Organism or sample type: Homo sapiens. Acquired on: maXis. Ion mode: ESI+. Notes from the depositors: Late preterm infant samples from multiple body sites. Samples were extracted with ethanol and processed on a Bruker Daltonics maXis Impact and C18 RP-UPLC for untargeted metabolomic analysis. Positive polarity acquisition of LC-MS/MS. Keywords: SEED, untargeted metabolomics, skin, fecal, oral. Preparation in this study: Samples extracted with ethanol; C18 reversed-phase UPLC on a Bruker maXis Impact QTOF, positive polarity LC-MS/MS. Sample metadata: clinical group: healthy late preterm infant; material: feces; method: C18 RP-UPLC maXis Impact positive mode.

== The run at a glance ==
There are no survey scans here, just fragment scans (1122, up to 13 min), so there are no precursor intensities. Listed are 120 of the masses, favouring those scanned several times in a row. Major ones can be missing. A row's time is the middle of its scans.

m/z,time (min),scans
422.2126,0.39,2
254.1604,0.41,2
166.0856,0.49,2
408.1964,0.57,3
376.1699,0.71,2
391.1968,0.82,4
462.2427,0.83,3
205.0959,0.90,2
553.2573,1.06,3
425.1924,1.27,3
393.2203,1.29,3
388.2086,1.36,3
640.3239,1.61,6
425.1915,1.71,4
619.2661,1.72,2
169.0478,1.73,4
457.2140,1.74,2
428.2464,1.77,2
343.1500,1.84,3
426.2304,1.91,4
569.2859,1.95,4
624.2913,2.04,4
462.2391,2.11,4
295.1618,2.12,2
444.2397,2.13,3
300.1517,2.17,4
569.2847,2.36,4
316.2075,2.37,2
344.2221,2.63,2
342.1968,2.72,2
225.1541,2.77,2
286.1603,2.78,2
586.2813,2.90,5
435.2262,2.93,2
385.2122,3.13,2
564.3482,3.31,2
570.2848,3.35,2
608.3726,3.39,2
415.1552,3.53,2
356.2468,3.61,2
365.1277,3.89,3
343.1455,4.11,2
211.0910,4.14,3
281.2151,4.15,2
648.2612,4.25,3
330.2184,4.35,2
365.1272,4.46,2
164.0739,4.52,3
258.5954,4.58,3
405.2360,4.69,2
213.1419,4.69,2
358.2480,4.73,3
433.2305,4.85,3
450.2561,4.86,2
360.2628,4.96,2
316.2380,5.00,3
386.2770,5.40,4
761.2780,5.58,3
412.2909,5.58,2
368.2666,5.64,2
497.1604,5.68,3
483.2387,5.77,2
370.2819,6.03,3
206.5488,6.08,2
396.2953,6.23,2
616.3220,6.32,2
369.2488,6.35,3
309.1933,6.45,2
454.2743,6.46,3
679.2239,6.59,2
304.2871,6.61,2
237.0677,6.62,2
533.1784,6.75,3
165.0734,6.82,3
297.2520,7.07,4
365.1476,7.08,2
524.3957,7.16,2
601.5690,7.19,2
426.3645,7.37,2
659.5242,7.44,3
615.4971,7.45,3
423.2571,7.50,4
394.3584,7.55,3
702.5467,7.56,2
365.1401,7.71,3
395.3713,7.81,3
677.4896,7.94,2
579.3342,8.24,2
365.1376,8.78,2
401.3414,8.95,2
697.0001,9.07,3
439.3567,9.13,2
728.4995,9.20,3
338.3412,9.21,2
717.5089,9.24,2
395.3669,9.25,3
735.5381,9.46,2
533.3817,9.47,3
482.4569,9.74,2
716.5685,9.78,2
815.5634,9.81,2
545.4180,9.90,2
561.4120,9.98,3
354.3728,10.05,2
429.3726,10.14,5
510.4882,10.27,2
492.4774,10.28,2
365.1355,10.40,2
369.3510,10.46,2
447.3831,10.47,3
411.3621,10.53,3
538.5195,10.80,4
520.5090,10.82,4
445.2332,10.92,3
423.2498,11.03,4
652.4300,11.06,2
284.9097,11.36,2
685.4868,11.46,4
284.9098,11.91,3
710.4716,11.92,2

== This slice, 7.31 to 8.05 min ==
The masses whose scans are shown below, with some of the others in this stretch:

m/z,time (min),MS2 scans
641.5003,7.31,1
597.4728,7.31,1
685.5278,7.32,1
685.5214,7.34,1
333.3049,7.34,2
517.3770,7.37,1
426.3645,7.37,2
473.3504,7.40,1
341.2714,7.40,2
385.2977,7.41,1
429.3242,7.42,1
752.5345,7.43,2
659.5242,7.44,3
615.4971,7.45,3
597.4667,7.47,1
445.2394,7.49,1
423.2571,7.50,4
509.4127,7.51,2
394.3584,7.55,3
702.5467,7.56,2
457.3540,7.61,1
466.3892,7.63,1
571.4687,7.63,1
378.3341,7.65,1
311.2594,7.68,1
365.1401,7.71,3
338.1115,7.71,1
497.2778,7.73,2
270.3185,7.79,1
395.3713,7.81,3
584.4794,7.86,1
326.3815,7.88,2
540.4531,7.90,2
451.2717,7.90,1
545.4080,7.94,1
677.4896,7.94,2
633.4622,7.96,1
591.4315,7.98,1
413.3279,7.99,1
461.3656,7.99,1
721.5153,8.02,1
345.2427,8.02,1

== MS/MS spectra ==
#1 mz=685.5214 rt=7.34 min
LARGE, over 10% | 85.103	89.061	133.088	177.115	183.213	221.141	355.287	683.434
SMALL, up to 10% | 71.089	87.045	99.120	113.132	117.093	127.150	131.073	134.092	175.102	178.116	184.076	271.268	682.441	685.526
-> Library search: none. No confident formula. Low-mass fragments fit 113.132 C8H17+, 89.061 C4H9O2+, 87.045 C4H7O2+. Possible markers: 89.061 (polyethylene glycol unit).

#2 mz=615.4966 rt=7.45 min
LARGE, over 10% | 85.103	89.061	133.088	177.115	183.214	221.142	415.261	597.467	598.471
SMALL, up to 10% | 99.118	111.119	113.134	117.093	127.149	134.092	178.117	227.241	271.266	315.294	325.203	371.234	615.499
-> Best ion formula, uncertain: C37H68NaO5+. The call may need more than this one scan. Some main peaks are unassigned, so the spectrum may be mixed.

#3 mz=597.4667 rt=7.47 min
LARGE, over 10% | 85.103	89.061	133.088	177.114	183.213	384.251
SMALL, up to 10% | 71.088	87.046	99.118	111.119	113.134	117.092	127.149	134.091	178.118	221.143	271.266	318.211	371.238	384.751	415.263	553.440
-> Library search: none. No confident formula. Low-mass fragments fit 89.061 C4H9O2+, 85.103 C6H13+. Possible markers: 89.061 (polyethylene glycol unit).

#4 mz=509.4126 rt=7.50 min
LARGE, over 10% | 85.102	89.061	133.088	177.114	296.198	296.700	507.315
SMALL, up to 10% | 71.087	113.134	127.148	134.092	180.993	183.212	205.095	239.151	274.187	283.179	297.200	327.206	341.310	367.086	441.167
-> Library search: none. No confident formula. Low-mass fragments fit 127.148 C9H19+, 85.102 C6H13+, 71.087 C5H11+.

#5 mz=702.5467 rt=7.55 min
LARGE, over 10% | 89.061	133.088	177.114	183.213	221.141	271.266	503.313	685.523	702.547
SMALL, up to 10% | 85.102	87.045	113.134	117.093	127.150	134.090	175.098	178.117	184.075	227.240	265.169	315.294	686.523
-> Best ion formula, uncertain: C35H76NO12+. Confidence 0.63.
Annotated peaks:
85.102 C6H13+
87.045 C4H7O2+
89.061 C4H9O2+
113.134 C8H17+
127.150 C9H19+
184.075 C12H10NO+
271.266 C17H35O2+

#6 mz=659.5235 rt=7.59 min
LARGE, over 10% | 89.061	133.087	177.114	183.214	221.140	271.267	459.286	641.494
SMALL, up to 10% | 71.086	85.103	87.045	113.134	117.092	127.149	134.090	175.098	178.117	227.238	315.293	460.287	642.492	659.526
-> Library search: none. No confident formula. Low-mass fragments fit 127.149 C9H19+, 87.045 C4H7O2+, 85.103 C6H13+.

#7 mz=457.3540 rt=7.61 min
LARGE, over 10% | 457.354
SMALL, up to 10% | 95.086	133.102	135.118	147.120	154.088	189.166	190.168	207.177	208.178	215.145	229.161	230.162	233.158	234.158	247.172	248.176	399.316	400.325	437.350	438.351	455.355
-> Best ion formula, uncertain: C24H50NaO6+. This ion alone may not settle the call.

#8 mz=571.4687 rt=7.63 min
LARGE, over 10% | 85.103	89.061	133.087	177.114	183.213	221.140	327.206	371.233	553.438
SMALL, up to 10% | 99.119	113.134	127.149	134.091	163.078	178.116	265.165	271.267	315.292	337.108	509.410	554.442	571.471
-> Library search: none. No confident formula. Low-mass fragments fit 127.149 C9H19+, 113.134 C8H17+, 89.061 C4H9O2+, 85.103 C6H13+. Possible markers: 89.061 (polyethylene glycol unit).

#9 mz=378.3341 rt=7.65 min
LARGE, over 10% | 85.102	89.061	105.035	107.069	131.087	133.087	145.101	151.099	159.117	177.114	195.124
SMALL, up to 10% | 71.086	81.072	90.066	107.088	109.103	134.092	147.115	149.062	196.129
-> Likely formula C22H45NO2 ([M+Na]+, ion C22H45NNaO2+). This ion alone may not settle the call. Confidence 0.71.
Annotated peaks:
71.086 C5H11+
85.102 C6H13+

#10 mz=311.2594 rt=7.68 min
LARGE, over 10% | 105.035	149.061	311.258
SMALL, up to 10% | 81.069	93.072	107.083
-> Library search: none. Candidate ion formulas, none certain: C19H35O3+, score 0.55.

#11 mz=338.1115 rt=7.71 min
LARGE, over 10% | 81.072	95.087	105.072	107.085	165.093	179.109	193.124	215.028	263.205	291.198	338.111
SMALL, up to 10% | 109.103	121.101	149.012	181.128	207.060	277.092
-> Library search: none. No confident formula. Low-mass fragments fit 95.087 C7H11+, 81.072 C6H9+.

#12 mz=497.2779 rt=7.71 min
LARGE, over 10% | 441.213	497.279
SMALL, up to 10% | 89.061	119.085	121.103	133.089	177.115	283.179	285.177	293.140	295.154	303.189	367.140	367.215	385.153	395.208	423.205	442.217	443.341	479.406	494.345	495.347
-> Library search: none. No confident formula. Neutral losses: C4H8 to 441.213. Low-mass fragments fit 89.061 C4H9O2+.

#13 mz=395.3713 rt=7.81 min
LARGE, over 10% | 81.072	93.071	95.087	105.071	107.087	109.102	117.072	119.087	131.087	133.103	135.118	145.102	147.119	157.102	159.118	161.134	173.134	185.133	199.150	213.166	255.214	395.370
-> Likely formula C29H50O2 ([M+H-2H2O]+, ion C29H47+). Confidence 0.90. Class: Steroids and steroid derivatives.
Annotated peaks:
93.071 C7H9+
95.087 C7H11+
105.071 C8H9+
107.087 C8H11+
109.102 C8H13+
131.087 C10H11+
133.103 C10H13+
135.118 C10H15+
145.102 C11H13+
157.102 C12H13+
159.118 C12H15+
161.134 C12H17+
185.133 C14H17+
213.166 C16H21+
395.370 precursor

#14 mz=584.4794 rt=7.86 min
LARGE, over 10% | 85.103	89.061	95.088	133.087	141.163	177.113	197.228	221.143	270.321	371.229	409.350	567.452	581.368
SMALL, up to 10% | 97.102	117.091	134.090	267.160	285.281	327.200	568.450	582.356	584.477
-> [M+NH4]+ of C30H62O9; a weak lead is CCCCCCCCCCCCCCOCCOCCOCCOCCOCCOCCOCCOCCO or something close to it. A better scan would help confirm this. Confidence 0.53.
Annotated peaks:
89.061 C4H9O2+
97.102 C7H13+
117.091 C6H13O2+
133.087 C6H13O3+
141.163 C10H21+
177.113 C8H17O4+
197.228 C14H29+
267.160 C15H23O4+
285.281 C18H37O2+
327.200 C14H31O8+
371.229 C16H35O9+
584.477 precursor

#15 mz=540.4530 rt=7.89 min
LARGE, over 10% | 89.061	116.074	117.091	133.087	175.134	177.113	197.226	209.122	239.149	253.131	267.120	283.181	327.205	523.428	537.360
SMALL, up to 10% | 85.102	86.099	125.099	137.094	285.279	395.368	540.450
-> [M+NH4]+ of C28H58O8; a weak lead is CCCCCCCCCCCCCCOCCOCCOCCOCCOCCOCCOCCO or something close to it. A better scan would help confirm this. Confidence 0.59.
Annotated peaks:
85.102 C6H13+
117.091 C6H13O2+
175.134 C9H19O3+
197.226 C14H29+
239.149 C10H23O6+
285.279 C18H37O2+
327.205 C14H31O8+
540.450 precursor

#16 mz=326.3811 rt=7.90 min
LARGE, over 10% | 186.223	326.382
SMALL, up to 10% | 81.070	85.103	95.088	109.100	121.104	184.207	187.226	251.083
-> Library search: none. Candidate ion formulas, none certain: C22H48N+, score 0.33.

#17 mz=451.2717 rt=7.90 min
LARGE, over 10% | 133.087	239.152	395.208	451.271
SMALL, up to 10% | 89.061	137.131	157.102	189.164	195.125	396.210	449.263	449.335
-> Best ion formula, uncertain: C23H40NaO7+. This ion alone may not settle the call. Confidence 0.67.
Annotated peaks:
89.061 C4H9O2+
133.087 C6H13O3+
157.102 C12H13+
189.164 C14H21+
395.208 C19H32NaO7+

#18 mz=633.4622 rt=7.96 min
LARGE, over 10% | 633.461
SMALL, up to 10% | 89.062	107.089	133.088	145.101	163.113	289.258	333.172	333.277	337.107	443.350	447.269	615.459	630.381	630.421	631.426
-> Best ion formula, uncertain: C32H66NaO10+. This ion alone may not settle the call.

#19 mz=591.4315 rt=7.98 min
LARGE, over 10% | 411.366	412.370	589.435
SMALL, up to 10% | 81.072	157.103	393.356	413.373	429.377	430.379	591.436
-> Likely formula C35H58O7 ([M+H]+, ion C35H59O7+). A better scan would help confirm this. Confidence 0.84.
Annotated peaks:
411.366 C29H47O+
Ranked candidates for C35H58O7 [M+H]+:
CCC(CCC(C)C1CCC2C3C(=O)C=C4CC(OC5OC(CO)C(O)C(O)C5O)CCC4(C)C3CCC12C)C(C)C (0.38)
something else (0.62)

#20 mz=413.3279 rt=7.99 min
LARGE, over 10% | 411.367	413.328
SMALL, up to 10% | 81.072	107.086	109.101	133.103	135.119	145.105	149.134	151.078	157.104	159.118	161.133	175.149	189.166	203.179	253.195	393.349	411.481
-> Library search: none. No confident formula. Low-mass fragments fit 149.134 C11H17+, 107.086 C8H11+.

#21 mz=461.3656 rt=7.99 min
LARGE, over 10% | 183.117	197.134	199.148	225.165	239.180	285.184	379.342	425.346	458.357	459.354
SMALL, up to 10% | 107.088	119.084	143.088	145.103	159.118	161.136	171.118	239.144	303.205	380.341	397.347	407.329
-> Best ion formula, uncertain: C29H49O4+. A better scan would help confirm this.

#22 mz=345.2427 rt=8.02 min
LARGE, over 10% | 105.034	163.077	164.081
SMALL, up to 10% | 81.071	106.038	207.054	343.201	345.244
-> Best ion formula, uncertain: C22H33O3+. Confidence 0.75.
Annotated peaks:
105.034 C7H5O+
345.244 precursor

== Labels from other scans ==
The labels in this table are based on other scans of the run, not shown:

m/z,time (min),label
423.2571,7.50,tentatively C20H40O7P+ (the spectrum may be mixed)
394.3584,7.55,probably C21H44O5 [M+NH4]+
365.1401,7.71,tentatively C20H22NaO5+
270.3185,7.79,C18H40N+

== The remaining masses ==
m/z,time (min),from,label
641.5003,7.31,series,"probably a PEG-type polymer or detergent, in a series 44.026 Da apart in neutral mass"
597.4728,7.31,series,"probably a PEG-type polymer or detergent, in a series 44.026 Da apart in neutral mass"
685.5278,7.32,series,"probably a PEG-type polymer or detergent, in a series 44.026 Da apart in neutral mass"
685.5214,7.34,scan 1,no label
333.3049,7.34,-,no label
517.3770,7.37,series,"probably a PEG-type polymer or detergent, in a series 44.026 Da apart in neutral mass"
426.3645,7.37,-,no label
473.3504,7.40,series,"probably a PEG-type polymer or detergent, in a series 44.026 Da apart in neutral mass"
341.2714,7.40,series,"probably a PEG-type polymer or detergent, in a series 44.026 Da apart in neutral mass"
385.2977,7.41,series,"probably a PEG-type polymer or detergent, in a series 44.026 Da apart in neutral mass"
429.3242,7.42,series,"probably a PEG-type polymer or detergent, in a series 44.026 Da apart in neutral mass"
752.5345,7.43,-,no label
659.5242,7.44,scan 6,no label
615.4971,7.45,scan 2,tentatively C37H68NaO5+ (the spectrum may be mixed)
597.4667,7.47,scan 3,no label
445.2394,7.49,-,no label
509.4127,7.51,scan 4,no label
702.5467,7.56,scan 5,tentatively C35H76NO12+
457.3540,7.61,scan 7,tentatively C24H50NaO6+
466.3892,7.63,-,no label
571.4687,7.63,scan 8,no label
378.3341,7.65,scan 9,probably C22H45NO2 [M+Na]+
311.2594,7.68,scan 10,no label
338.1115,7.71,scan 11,no label
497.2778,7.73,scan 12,no label
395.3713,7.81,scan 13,probably C29H50O2 [M+H-2H2O]+
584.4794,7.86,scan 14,"tentatively CCCCCCCCCCCCCCOCCOCCOCCOCCOCCOCCOCCOCCO or an isomer, C30H62O9 [M+NH4]+, usually a lab contaminant"
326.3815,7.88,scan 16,no label
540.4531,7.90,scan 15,"tentatively CCCCCCCCCCCCCCOCCOCCOCCOCCOCCOCCOCCO or an isomer, C28H58O8 [M+NH4]+, usually a lab contaminant"
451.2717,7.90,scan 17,tentatively C23H40NaO7+
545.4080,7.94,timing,"probably [M+Na]+ of the molecule that gives 540.4531 (tentatively CCCCCCCCCCCCCCOCCOCCOCCOCCOCCOCCOCCO or an isomer), usually a lab contaminant"
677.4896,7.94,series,"probably a PEG-type polymer or detergent, in a series 44.026 Da apart in neutral mass"
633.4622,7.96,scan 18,"tentatively C32H66NaO10+, in a PEG-type series, so probably a contaminant"
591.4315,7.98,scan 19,probably C35H58O7 [M+H]+
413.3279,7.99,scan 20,no label
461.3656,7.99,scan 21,tentatively C29H49O4+
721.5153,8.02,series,"probably a PEG-type polymer or detergent, in a series 44.026 Da apart in neutral mass"
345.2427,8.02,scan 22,tentatively C22H33O3+

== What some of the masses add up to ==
- At 7.90 min, 2 masses probably come from one molecule, tentatively CCCCCCCCCCCCCCOCCOCCOCCOCCOCCOCCOCCO or an isomer (C28H58O8), usually a lab contaminant: 540.4531 [M+NH4]+ and 545.4080 [M+Na]+.